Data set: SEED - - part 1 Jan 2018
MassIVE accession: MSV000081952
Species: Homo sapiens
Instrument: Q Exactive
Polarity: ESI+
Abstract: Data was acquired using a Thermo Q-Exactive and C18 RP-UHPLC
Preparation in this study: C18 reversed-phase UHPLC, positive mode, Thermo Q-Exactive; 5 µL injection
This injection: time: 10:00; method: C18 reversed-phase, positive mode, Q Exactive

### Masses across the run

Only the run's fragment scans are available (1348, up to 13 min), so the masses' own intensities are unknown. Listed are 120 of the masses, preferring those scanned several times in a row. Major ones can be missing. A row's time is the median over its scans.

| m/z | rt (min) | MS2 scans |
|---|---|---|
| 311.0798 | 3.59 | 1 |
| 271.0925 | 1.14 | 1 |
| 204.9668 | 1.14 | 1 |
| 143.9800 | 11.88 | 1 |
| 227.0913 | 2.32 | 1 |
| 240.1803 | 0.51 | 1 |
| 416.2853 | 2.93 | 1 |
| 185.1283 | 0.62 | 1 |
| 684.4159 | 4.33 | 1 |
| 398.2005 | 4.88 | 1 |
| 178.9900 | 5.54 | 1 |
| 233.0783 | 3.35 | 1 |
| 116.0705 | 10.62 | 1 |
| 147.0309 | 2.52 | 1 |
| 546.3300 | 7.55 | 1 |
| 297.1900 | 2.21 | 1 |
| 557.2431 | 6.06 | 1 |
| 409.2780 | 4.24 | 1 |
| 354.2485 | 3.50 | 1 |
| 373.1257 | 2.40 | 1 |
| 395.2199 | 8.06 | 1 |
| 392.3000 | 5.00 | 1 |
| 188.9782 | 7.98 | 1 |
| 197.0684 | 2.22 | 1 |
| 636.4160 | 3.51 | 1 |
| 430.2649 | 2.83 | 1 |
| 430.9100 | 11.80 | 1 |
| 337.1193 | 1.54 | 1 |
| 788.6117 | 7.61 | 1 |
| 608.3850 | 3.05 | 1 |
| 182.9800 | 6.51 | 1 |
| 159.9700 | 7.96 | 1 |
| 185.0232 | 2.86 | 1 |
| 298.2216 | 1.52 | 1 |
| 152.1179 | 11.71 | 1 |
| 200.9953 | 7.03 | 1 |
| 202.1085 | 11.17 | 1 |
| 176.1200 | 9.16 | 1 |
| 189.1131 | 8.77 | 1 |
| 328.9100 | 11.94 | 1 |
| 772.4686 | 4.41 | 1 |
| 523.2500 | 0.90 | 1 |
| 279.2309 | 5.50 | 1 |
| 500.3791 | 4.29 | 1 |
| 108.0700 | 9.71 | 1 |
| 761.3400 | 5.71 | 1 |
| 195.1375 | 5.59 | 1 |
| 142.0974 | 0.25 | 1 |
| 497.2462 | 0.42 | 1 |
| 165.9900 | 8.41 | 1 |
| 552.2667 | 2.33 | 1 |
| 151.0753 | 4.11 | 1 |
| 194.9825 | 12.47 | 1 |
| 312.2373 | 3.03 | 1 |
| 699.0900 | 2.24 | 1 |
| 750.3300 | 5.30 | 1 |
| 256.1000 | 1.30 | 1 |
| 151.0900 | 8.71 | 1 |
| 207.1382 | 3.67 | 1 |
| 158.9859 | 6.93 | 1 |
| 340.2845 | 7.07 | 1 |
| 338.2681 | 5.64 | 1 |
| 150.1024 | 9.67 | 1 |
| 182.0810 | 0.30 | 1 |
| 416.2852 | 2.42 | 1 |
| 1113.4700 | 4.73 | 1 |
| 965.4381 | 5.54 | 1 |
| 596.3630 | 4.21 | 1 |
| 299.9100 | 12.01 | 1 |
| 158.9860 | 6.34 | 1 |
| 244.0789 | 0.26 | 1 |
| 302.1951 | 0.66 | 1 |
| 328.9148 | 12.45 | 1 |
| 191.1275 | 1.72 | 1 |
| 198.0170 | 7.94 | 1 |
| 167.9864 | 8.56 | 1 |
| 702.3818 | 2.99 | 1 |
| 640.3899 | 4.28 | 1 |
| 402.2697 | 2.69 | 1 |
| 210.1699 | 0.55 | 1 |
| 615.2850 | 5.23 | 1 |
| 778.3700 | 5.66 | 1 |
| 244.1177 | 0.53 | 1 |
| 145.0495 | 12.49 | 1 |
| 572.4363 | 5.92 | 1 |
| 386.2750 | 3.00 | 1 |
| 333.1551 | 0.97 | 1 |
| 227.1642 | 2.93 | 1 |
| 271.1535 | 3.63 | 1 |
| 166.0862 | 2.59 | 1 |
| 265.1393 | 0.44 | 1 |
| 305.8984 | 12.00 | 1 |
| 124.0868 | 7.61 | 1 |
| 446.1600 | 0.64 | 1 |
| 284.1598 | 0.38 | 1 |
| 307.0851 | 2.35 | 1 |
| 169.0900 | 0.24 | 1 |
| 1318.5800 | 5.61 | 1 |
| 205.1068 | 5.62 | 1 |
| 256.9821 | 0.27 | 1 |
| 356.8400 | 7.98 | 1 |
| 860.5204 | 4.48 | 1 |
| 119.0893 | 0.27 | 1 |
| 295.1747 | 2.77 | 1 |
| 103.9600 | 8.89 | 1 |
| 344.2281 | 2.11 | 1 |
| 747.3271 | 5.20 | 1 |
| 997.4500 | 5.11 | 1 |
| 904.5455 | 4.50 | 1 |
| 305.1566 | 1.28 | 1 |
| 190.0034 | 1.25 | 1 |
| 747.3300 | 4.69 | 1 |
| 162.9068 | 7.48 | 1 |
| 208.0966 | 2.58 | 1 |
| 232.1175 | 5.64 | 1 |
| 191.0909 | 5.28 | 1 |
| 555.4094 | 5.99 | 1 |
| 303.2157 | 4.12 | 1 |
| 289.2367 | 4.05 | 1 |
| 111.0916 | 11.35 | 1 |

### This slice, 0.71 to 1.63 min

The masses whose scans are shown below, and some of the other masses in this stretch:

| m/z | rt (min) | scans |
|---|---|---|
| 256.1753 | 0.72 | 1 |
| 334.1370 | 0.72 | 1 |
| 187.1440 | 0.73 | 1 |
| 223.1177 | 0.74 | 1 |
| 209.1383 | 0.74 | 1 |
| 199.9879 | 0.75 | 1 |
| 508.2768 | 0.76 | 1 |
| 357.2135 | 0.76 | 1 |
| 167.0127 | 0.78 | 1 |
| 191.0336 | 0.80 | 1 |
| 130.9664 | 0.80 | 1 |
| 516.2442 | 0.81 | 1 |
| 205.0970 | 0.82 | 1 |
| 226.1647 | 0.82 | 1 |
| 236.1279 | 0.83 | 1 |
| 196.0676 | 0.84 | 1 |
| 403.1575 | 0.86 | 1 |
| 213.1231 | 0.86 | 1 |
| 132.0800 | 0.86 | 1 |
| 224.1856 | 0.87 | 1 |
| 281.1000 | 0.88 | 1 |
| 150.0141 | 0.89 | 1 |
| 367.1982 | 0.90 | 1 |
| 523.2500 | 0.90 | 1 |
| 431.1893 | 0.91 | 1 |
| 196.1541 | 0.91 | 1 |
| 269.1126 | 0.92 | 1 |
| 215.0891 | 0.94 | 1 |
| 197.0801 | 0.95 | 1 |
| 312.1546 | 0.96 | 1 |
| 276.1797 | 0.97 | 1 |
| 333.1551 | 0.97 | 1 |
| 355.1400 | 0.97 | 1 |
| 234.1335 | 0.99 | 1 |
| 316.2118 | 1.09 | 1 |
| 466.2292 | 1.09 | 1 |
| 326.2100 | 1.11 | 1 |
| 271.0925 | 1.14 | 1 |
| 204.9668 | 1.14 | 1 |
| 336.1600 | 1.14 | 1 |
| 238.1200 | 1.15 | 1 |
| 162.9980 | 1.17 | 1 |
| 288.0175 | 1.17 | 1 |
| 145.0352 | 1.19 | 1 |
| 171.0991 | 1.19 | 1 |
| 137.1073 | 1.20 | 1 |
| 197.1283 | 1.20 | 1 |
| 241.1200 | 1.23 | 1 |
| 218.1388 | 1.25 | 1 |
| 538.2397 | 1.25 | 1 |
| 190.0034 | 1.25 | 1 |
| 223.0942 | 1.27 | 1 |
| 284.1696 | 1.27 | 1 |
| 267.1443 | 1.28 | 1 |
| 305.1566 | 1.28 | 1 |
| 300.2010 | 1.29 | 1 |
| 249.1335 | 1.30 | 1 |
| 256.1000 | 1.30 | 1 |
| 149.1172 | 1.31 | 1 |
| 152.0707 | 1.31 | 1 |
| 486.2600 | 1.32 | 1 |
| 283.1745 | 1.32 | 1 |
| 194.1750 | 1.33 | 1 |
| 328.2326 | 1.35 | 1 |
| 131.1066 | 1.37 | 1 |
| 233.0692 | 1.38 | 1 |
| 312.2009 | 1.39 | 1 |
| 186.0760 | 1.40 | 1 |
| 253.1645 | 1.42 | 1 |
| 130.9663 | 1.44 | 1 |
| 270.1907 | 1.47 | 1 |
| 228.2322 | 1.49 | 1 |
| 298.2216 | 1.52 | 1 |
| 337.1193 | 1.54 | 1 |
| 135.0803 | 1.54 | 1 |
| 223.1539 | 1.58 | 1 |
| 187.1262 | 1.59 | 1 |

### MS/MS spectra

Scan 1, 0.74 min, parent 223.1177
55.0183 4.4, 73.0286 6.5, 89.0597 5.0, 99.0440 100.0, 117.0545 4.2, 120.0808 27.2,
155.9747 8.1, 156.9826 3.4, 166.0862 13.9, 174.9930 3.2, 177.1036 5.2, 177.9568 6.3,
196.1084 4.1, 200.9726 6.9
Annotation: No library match. Candidate ion formulas, none certain: C9H19O6+, score 0.73; C10H15N4O2+, score 0.13. Top candidate: [M+H]+ of C9H18O6. Assuming C9H19O6+: assigned ions: 117.0545 C5H9O3+, 99.0440 C5H7O2+, 89.0597 C4H9O2+, 73.0286 C3H5O2+, 55.0183 C3H3O+.

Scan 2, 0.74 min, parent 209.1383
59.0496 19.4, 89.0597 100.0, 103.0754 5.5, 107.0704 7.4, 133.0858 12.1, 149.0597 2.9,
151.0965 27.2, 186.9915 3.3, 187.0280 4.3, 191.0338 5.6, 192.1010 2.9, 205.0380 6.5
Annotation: Likely formula C9H20O5 ([M+H]+, ion C9H21O5+). (p = 0.98). Class: Organooxygen compounds.
Peak assignments:
151.0965 C6H15O4+ (loss of C3H6O)
133.0858 C6H13O3+ (loss of C3H8O2)
107.0704 C4H11O3+
103.0754 C5H11O2+
89.0597 C4H9O2+
59.0496 C3H7O+
Candidates for C9H20O5 [M+H]+, with the chance of each:
16% 2-[2-[2-(2-hydroxyethoxy)ethoxy]ethoxy]propan-1-ol, CC(CO)OCCOCCOCCO (in silico)
6% COCCOCCOCCOCCO
78% something else

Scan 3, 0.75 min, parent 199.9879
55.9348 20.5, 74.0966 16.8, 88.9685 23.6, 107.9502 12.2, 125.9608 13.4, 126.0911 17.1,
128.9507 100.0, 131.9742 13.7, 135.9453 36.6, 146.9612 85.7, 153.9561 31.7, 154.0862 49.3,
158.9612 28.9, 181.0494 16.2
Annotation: Likely inorganic or metal-containing ion. (p = 0.80)

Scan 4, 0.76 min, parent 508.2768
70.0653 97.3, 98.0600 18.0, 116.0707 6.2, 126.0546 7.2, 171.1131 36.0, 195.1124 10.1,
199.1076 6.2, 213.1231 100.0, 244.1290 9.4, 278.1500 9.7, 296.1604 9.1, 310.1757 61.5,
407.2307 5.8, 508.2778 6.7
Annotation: Tentatively CC(O)C(N)C(=O)N1CCCC1C(=O)N1CCCC1C(=O)N1CCCC1C(=O)N1CCCC1C(=O)O or a related isomer (C24H37N5O7, [M+H]+). (p = 0.67). Class: Polypeptides.
Peak assignments:
508.2778 precursor
310.1757 C15H24N3O4+
296.1604 C14H22N3O4+
278.1500 C14H20N3O3+
244.1290 C10H18N3O4+
213.1231 C10H17N2O3+
199.1076 C9H15N2O3+
195.1124 C10H15N2O2+
171.1131 C8H15N2O2+
126.0546 C6H8NO2+
116.0707 C5H10NO2+
98.0600 C5H8NO+
70.0653 C4H8N+

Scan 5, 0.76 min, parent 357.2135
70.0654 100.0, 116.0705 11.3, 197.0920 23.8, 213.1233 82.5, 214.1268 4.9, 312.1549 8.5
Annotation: Best ion formula, uncertain: C16H29N4O5+. (p = 0.63).
Peak assignments:
312.1549 C14H22N3O5+ (loss of C2H7N)
213.1233 C10H17N2O3+
197.0920 C9H13N2O3+
116.0705 C5H10NO2+
70.0654 C4H8N+
Candidates for C16H28N4O5 [M+H]+, with the chance of each:
17% NCC(O)CCC(N)C(=O)N1CCCC1C(=O)N1CCCC1C(=O)O (in silico)
83% something else

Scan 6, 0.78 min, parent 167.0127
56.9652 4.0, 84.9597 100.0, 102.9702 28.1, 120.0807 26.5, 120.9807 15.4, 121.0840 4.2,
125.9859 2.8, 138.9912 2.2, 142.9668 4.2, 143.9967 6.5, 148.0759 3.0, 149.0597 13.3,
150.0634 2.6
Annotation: Reads as calcium adduct ion (CaC5H7N2O2+). (p = 0.86)

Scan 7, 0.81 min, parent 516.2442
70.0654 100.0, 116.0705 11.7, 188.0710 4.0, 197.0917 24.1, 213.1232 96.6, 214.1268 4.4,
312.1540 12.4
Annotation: Likely formula C25H33N5O7 ([M+H]+, ion C25H34N5O7+). (p = 0.74).
Peak assignments:
312.1540 C14H22N3O5+
213.1232 C10H17N2O3+
197.0917 C9H13N2O3+
188.0710 C11H10NO2+
116.0705 C5H10NO2+
70.0654 C4H8N+
Candidates for C25H33N5O7 [M+H]+, with the chance of each:
19% NC(=O)CCC(NC(=O)C(Cc1ccccc1)NC=O)C(=O)N1CCCC1C(=O)N1CCCC1C(=O)O (in silico)
81% something else

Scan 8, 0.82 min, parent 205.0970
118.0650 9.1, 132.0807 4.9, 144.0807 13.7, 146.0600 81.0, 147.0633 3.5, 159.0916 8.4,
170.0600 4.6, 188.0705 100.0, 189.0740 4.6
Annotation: Tryptophan, C11H12N2O2, [M+H]+, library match (level 2). SMILES NC(Cc1c[nH]c2ccccc12)C(=O)O Ambiguous: O=C(O)CNCc1c[nH]c2ccccc12 fits too.
Peak assignments:
188.0705 C11H10NO2+ (loss of NH3)
170.0600 C11H8NO+ (loss of H2O + NH3)
159.0916 C10H11N2+ (loss of CH2O2)
146.0600 C9H8NO+ (loss of C2H5NO)
144.0807 C10H10N+ (loss of CH3NO2)
132.0807 C9H10N+ (loss of C2H3NO2)
118.0650 C8H8N+ (loss of C3H5NO2)

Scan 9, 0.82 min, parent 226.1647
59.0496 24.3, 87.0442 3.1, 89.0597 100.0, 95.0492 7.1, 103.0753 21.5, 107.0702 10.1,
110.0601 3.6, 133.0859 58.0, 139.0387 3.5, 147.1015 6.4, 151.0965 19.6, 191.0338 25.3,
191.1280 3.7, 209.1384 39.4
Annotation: Comes out with scan 2, and the two masses fit one molecule, C9H20O5, as [M+H]+ there and [M+NH4]+ here. So this ion is probably C9H24NO5+.
Peak assignments:
209.1384 C9H21O5+ (loss of NH3)
151.0965 C6H15O4+ (loss of C3H9NO)
147.1015 C7H15O3+
133.0859 C6H13O3+
107.0702 C4H11O3+
103.0753 C5H11O2+
95.0492 C6H7O+
89.0597 C4H9O2+
59.0496 C3H7O+
Candidates for C9H20O5 [M+NH4]+, with the chance of each:
45% COCCOCCOCCOCCO
5% 3-[2-[2-(2-hydroxyethoxy)ethoxy]ethoxy]propan-1-ol, OCCCOCCOCCOCCO (in silico)
3% 1-[2-[2-(2-hydroxyethoxy)ethoxy]ethoxy]propan-2-ol, CC(O)COCCOCCOCCO (in silico)
47% something else

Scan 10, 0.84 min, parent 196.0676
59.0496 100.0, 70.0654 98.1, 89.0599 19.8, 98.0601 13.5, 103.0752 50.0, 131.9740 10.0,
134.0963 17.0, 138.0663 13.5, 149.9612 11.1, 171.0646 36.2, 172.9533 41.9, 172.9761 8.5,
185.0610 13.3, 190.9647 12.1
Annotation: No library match. No formula scored well. Small ions: 134.0963 C9H12N+, 98.0601 C5H8NO+, 89.0599 C4H9O2+, 70.0654 C4H8N+. Commonly read as 89.0599 (polyethylene glycol unit), 70.0654 (proline immonium), though other structures fit.

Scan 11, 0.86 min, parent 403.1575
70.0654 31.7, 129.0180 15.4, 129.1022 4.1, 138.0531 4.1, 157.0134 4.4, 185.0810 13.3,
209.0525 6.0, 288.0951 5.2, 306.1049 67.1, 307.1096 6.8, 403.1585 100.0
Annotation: Likely formula C17H24N4O6 ([M+Na]+, ion C17H24N4NaO6+). (p = 0.83).
Peak assignments:
403.1585 precursor
306.1049 C12H17N3NaO5+ (loss of C5H7NO)
288.0951 C12H15N3NaO4+
185.0810 C9H13O4+
157.0134 C6H5O5+
138.0531 C5H9NNaO2+
129.1022 C6H13N2O+
70.0654 C4H8N+
Candidates for C17H24N4O6 [M+Na]+, with the chance of each:
16% O=C1CCC(C(=O)NCC(=O)N2CCCC2C(=O)N2CCCC2C(=O)O)N1 (in silico)
84% something else

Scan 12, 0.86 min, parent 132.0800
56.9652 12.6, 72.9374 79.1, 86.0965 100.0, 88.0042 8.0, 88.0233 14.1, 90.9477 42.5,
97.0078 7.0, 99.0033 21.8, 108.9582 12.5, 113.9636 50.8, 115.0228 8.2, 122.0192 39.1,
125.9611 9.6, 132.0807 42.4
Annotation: Best ion formula, uncertain: C9H10N+. Some main peaks are unassigned, so the spectrum may be mixed.

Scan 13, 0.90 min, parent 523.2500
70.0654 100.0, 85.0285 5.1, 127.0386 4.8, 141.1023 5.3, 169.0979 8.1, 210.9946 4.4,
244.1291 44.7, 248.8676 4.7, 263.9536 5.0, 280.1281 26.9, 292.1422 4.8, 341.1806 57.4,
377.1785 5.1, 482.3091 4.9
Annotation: Likely formula C23H34N6O8 ([M+H]+, ion C23H35N6O8+). (p = 0.84).
Peak assignments:
377.1785 C13H25N6O7+
341.1806 C15H25N4O5+
280.1281 C13H18N3O4+
244.1291 C10H18N3O4+
169.0979 C8H13N2O2+
141.1023 C7H13N2O+
127.0386 C6H7O3+
85.0285 C4H5O2+
70.0654 C4H8N+

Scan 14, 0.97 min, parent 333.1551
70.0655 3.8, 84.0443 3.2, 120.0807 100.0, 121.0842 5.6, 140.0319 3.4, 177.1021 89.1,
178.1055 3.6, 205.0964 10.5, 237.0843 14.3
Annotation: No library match. Candidate ion formulas, none certain: C16H21N4O4+, score 0.66. Top candidate: [M+H]+ of C16H20N4O4. Assuming C16H21N4O4+: fragments: 205.0964 C11H13N2O2+, 177.1021 C10H13N2O+, 120.0807 C8H10N+.

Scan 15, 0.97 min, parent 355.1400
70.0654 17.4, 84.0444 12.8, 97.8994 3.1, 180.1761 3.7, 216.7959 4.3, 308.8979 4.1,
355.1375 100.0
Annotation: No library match. Candidate ion formulas, none certain: C18H19N4O4+, score 0.10. Small ions: 84.0444 C4H6NO+, 70.0654 C4H8N+. Commonly read as 84.0444 (glutamate or glutamine fragment), 70.0654 (proline immonium), though other structures fit.

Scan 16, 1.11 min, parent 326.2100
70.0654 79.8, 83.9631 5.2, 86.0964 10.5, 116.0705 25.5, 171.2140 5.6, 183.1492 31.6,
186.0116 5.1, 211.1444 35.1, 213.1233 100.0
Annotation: Likely formula C16H27N3O4 ([M+H]+, ion C16H28N3O4+). (p = 0.74).
Peak assignments:
213.1233 C10H17N2O3+
211.1444 C11H19N2O2+
183.1492 C10H19N2O+
116.0705 C5H10NO2+
86.0964 C5H12N+
70.0654 C4H8N+
Candidates for C16H27N3O4 [M+H]+, with the chance of each:
18% Ile-Pro-Pro, CCC(C)C(N)C(=O)N1CCCC1C(=O)N1CCCC1C(=O)O
11% Leu-Pro-Pro, CC(C)CC(N)C(=O)N1CCCC1C(=O)N1CCCC1C(=O)O
71% something else

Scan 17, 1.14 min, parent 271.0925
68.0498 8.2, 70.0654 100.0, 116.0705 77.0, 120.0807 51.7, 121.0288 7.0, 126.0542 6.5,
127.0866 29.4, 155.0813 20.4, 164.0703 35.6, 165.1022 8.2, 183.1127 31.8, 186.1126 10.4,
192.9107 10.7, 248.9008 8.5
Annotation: Best ion formula, uncertain: C11H15N2O6+. (p = 0.64). Class: Carboxylic acids and derivatives.
Peak assignments:
183.1127 C9H15N2O2+ (loss of C2O4)
165.1022 C9H13N2O+
164.0703 C9H10NO2+
155.0813 C7H11N2O2+
127.0866 C6H11N2O+
126.0542 C6H8NO2+
121.0288 C7H5O2+
120.0807 C8H10N+
116.0705 C5H10NO2+
70.0654 C4H8N+
68.0498 C4H6N+

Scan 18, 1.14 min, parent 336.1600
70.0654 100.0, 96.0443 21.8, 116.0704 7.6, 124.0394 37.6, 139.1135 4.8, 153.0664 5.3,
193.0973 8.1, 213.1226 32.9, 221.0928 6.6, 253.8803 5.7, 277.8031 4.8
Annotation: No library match. No formula scored well. Small ions: 124.0394 C6H6NO2+, 116.0704 C5H10NO2+, 96.0443 C5H6NO+, 70.0654 C4H8N+. Commonly read as 70.0654 (proline immonium), though other structures fit.

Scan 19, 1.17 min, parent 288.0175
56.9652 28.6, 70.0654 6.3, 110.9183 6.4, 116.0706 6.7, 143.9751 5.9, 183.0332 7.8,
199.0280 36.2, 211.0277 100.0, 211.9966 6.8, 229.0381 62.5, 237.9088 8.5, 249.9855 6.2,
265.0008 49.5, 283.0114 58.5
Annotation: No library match. No formula scored well. Small ions: 70.0654 C4H8N+.

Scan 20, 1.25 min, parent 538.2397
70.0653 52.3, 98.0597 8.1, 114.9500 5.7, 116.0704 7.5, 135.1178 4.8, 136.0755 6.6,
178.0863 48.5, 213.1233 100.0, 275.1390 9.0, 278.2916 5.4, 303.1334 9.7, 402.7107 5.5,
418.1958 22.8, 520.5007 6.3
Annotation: Best ion formula, uncertain: C25H36N3O10+. (p = 0.51).
Peak assignments:
418.1958 C21H28N3O6+
303.1334 C16H19N2O4+
275.1390 C15H19N2O3+
213.1233 C10H17N2O3+
178.0863 C10H12NO2+
136.0755 C8H10NO+
116.0704 C5H10NO2+
98.0597 C5H8NO+
70.0653 C4H8N+

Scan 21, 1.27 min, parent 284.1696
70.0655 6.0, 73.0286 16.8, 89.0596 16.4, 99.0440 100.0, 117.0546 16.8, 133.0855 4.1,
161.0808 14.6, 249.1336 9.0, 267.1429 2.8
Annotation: Likely formula C11H22O7 ([M+NH4]+, ion C11H26NO7+). (p = 0.99).
Peak assignments:
249.1336 C11H21O6+ (loss of H2O + NH3)
133.0855 C6H13O3+
117.0546 C5H9O3+
99.0440 C5H7O2+
89.0596 C4H9O2+
73.0286 C3H5O2+
Candidates for C11H22O7 [M+NH4]+, with the chance of each:
10% O=C(O)CCOCCOCCOCCOCCO (in silico)
5% O=C(CCOCCOCCOCCO)OCCO (in silico)
85% something else

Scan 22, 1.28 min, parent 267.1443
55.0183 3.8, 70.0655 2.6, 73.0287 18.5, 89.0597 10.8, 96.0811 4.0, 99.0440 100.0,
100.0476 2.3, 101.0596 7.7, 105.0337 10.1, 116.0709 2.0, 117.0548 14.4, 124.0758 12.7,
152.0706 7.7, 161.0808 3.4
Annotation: Likely formula C11H22O7 ([M+H]+, ion C11H23O7+). (p = 0.96).
Peak assignments:
117.0548 C5H9O3+
105.0337 C7H5O+
101.0596 C5H9O2+
99.0440 C5H7O2+
89.0597 C4H9O2+
73.0287 C3H5O2+
Candidates for C11H22O7 [M+H]+, with the chance of each:
4% O=C(O)CCOCCOCCOCCOCCO (in silico)
3% O=C(CCO)OCCOCCOCCOCCO (in silico)
3% O=C(CCOCCO)OCCOCCOCCO (in silico)
90% something else

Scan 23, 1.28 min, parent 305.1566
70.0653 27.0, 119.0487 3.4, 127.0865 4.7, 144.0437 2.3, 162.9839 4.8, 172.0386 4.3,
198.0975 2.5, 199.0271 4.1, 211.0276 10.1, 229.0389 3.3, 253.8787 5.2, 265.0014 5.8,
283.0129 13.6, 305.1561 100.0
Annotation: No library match. No formula scored well. Small ions: 127.0865 C6H11N2O+, 70.0653 C4H8N+. Commonly read as 70.0653 (proline immonium), though other structures fit.

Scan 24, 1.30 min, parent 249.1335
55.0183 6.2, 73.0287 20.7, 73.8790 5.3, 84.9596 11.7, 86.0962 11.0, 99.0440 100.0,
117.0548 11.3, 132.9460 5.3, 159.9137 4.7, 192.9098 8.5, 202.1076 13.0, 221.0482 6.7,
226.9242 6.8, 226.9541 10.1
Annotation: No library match. No formula scored well. Small ions: 117.0548 C5H9O3+, 99.0440 C5H7O2+, 86.0962 C5H12N+, 73.0287 C3H5O2+, 55.0183 C3H3O+.

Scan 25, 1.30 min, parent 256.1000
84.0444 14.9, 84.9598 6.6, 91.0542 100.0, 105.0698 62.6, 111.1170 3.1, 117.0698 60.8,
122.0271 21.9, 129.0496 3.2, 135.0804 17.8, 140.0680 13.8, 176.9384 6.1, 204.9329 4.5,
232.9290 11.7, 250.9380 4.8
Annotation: Likely formula C12H17NO3S ([M+H]+, ion C12H18NO3S+). (p = 0.93).
Peak assignments:
135.0804 C9H11O+
122.0271 C3H8NO2S+
117.0698 C9H9+
105.0698 C8H9+
91.0542 C7H7+
84.0444 C4H6NO+
Candidates for C12H17NO3S [M+H]+, with the chance of each:
16% NC(CSC(CCO)c1ccccc1)C(=O)O (in silico)
84% something else

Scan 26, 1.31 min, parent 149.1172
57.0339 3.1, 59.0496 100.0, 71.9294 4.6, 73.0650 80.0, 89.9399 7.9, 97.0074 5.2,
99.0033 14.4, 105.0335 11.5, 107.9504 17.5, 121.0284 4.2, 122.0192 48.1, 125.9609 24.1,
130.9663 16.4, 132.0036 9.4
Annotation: Likely formula C7H16O3 ([M+H]+, ion C7H17O3+). (p = 0.94). Class: Organooxygen compounds.
Peak assignments:
73.0650 C4H9O+ (loss of C3H8O2)
59.0496 C3H7O+ (loss of C4H10O2)

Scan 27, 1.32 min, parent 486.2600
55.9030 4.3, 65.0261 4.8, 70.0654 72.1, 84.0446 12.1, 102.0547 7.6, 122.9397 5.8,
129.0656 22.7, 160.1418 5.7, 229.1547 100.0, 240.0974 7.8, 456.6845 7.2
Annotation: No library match. Candidate ion formulas, none certain: C26H36N3O6+, score 0.21. Small ions: 129.0656 C5H9N2O2+, 102.0547 C4H8NO2+, 84.0446 C4H6NO+, 70.0654 C4H8N+. Commonly read as 70.0654 (proline immonium), though other structures fit.

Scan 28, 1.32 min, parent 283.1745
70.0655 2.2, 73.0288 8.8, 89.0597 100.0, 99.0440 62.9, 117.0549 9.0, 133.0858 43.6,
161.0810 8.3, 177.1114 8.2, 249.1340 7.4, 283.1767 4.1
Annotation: [M+H]+ of C12H26O7, probably Hexaethylene glycol, OCCOCCOCCOCCOCCOCCO. (p = 0.88). Class: Organooxygen compounds.
Peak assignments:
283.1767 precursor
249.1340 C11H21O6+
177.1114 C8H17O4+ (*CCOCCOCCOCCO)
133.0858 C6H13O3+ (*CCOCCOCCO)
117.0549 C5H9O3+
99.0440 C5H7O2+
89.0597 C4H9O2+ (*CCOCCO)
73.0288 C3H5O2+
Candidates for C12H26O7 [M+H]+, with the chance of each:
88% Hexaethylene glycol, OCCOCCOCCOCCOCCOCCO
12% something else

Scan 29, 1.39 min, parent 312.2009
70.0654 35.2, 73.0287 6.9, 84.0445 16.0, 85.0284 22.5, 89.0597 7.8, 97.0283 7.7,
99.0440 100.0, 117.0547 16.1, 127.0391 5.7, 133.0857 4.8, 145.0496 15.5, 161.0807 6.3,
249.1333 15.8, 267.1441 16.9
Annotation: Composition C13H30NO7+; not identified further. (p = 0.96). Class: Carboxylic acids and derivatives.
Peak assignments:
267.1441 C11H23O7+ (loss of C2H7N)
249.1333 C11H21O6+
161.0807 C7H13O4+
145.0496 C6H9O4+
133.0857 C6H13O3+
127.0391 C6H7O3+
117.0547 C5H9O3+
99.0440 C5H7O2+
97.0283 C5H5O2+
89.0597 C4H9O2+
85.0284 C4H5O2+
73.0287 C3H5O2+

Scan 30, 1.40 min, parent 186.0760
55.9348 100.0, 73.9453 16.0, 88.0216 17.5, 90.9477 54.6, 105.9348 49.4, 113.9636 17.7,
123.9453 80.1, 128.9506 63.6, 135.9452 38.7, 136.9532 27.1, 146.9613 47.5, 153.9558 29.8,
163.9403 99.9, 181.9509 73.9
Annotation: Likely inorganic or metal-containing ion. (p = 0.80)

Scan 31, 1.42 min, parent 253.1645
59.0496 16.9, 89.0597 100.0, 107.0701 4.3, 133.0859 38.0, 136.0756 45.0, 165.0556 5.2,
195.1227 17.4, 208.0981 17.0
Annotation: Likely formula C11H24O6 ([M+H]+, ion C11H25O6+). (p = 0.99). Class: Organooxygen compounds.
Peak assignments:
195.1227 C8H19O5+ (loss of C3H6O)
133.0859 C6H13O3+
107.0701 C4H11O3+
89.0597 C4H9O2+
59.0496 C3H7O+
Candidates for C11H24O6 [M+H]+, with the chance of each:
12% CC(CO)OCCOCCOCCOCCO (in silico)
88% something else

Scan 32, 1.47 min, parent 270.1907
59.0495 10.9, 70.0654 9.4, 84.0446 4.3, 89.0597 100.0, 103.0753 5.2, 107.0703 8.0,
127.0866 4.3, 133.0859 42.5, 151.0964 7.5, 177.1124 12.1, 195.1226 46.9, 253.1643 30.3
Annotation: Elutes with scan 31, and the two masses fit one molecule, C11H24O6, as [M+H]+ there and [M+NH4]+ here. The ion is then C11H28NO6+.
Peak assignments:
253.1643 C11H25O6+ (loss of NH3)
195.1226 C8H19O5+ (loss of C3H9NO)
177.1124 C8H17O4+
151.0964 C6H15O4+
133.0859 C6H13O3+
107.0703 C4H11O3+
103.0753 C5H11O2+
89.0597 C4H9O2+
59.0495 C3H7O+
Candidates for C11H24O6 [M+NH4]+, with the chance of each:
10% CC(CO)OCCOCCOCCOCCO (in silico)
10% CC(O)COCCOCCOCCOCCO
7% 2,5,8,11,14-Pentaoxahexadecan-16-ol, COCCOCCOCCOCCOCCO
73% something else

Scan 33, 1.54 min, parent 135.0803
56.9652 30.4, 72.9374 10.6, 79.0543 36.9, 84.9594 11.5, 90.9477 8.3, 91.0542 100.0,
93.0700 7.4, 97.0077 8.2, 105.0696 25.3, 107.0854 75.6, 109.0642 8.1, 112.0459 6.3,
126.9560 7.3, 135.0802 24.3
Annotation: Composition C9H11O+; not identified further. (p = 1.00).
Peak assignments:
135.0802 precursor
109.0642 C7H9O+ (loss of C2H2)
107.0854 C8H11+ (loss of CO)
105.0696 C8H9+ (loss of CH2O)
93.0700 C7H9+ (loss of C2H2O)
91.0542 C7H7+ (loss of C2H4O)
79.0543 C6H7+ (loss of C3H4O)

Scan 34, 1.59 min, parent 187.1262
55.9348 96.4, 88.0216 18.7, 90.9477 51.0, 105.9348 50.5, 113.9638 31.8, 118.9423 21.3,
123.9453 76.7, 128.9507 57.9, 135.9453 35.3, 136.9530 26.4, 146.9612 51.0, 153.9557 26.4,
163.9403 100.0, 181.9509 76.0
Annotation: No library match. No formula scored well.

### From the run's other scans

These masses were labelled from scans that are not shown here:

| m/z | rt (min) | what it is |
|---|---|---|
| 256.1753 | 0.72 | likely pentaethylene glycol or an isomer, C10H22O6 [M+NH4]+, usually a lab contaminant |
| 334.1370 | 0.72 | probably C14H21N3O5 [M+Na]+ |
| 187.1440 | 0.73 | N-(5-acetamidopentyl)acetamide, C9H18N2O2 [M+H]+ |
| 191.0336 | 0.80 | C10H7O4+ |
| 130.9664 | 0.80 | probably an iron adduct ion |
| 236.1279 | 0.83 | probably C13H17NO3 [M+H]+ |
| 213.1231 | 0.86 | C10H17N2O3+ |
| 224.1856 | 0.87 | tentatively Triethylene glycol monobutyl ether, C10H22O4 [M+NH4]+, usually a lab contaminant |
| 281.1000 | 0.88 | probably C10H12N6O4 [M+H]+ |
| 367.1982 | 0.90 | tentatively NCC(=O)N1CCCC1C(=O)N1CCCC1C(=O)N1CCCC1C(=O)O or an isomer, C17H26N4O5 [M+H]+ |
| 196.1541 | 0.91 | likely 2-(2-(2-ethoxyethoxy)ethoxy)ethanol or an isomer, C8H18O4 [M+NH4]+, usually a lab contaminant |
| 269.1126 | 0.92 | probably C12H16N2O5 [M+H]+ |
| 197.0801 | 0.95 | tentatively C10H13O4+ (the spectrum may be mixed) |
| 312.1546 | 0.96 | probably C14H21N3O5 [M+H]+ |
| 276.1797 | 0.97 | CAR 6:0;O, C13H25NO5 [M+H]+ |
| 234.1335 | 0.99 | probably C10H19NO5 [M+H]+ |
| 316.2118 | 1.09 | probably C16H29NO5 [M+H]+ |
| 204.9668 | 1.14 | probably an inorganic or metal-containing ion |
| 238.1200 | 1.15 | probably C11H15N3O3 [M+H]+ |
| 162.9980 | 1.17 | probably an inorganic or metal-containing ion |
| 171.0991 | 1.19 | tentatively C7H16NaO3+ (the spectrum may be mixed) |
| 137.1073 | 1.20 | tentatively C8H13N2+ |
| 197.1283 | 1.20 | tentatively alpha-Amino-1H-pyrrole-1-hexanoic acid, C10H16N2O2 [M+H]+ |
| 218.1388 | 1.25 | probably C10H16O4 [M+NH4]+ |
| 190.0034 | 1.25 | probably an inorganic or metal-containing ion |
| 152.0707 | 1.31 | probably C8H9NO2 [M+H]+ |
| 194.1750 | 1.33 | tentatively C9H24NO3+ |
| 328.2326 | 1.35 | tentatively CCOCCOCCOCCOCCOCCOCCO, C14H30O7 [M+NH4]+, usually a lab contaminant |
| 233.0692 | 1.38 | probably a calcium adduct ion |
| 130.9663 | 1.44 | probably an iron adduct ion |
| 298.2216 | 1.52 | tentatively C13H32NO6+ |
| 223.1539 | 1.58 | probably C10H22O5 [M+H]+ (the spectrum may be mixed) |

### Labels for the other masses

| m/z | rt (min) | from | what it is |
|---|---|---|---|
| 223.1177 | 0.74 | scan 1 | unknown |
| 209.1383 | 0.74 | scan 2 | probably C9H20O5 [M+H]+ |
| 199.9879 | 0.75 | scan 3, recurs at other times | probably an inorganic or metal-containing ion (perhaps background, or a peak's tail) |
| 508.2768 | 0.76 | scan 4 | tentatively CC(O)C(N)C(=O)N1CCCC1C(=O)N1CCCC1C(=O)N1CCCC1C(=O)N1CCCC1C(=O)O or an isomer, C24H37N5O7 [M+H]+ |
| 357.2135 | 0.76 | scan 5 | tentatively C16H29N4O5+ |
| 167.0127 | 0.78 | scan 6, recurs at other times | probably a calcium adduct ion (perhaps background, or a peak's tail) |
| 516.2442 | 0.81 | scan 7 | probably C25H33N5O7 [M+H]+ |
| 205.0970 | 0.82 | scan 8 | putatively Tryptophan or an isomer, C11H12N2O2 [M+H]+ |
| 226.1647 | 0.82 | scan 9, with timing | probably [M+NH4]+ of the molecule that gives 209.1383 (C9H20O5) |
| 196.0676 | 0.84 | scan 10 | unknown |
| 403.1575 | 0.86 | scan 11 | probably C17H24N4O6 [M+Na]+ |
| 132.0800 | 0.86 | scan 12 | tentatively C9H10N+ (the spectrum may be mixed) |
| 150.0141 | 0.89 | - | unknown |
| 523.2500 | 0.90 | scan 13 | probably C23H34N6O8 [M+H]+ |
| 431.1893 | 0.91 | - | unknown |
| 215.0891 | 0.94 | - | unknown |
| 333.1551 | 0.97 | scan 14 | unknown |
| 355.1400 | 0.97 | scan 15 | unknown |
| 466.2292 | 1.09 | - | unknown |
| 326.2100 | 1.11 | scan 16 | probably C16H27N3O4 [M+H]+ |
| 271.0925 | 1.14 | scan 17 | tentatively C11H15N2O6+ |
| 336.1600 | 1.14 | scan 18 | unknown |
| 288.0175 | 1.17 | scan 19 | unknown |
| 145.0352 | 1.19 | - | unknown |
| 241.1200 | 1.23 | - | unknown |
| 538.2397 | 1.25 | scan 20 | tentatively C25H36N3O10+ |
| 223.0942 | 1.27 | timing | probably [M+Na]+ of the molecule that gives 218.1388 (C10H16O4) |
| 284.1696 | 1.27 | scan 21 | probably C11H22O7 [M+NH4]+ |
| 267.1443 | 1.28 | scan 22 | probably C11H22O7 [M+H]+ |
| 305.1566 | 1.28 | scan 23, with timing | probably [M+Na]+ of the molecule that gives 283.1745 (likely Hexaethylene glycol), usually a lab contaminant |
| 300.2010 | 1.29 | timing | probably [M+NH4]+ of the molecule that gives 283.1745 (likely Hexaethylene glycol), usually a lab contaminant |
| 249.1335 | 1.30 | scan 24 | unknown |
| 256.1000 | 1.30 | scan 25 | probably C12H17NO3S [M+H]+ |
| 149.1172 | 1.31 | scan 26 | probably C7H16O3 [M+H]+ |
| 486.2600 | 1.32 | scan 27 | unknown |
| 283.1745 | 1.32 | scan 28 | likely Hexaethylene glycol, C12H26O7 [M+H]+, usually a lab contaminant |
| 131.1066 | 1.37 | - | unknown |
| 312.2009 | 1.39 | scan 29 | C13H30NO7+ |
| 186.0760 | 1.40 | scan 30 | probably an inorganic or metal-containing ion |
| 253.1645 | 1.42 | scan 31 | probably C11H24O6 [M+H]+ |
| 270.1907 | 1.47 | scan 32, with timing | probably [M+NH4]+ of the molecule that gives 253.1645 (C11H24O6) |
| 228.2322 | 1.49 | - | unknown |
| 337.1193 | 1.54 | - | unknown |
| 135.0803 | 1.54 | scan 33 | C9H11O+ |
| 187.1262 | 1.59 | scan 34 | unknown |

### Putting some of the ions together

- At 0.74 min, 2 masses probably come from one molecule, C9H20O5: 209.1383 [M+H]+ and 226.1647 [M+NH4]+.
- At 1.25 min, 2 masses probably come from one molecule, C10H16O4: 218.1388 [M+NH4]+ and 223.0942 [M+Na]+.
- At 1.32 min, 3 masses probably come from one molecule, likely Hexaethylene glycol (C12H26O7), usually a lab contaminant: 283.1745 [M+H]+, 305.1566 [M+Na]+ and 300.2010 [M+NH4]+.
- At 1.42 min, 2 masses probably come from one molecule, C11H24O6: 253.1645 [M+H]+ and 270.1907 [M+NH4]+.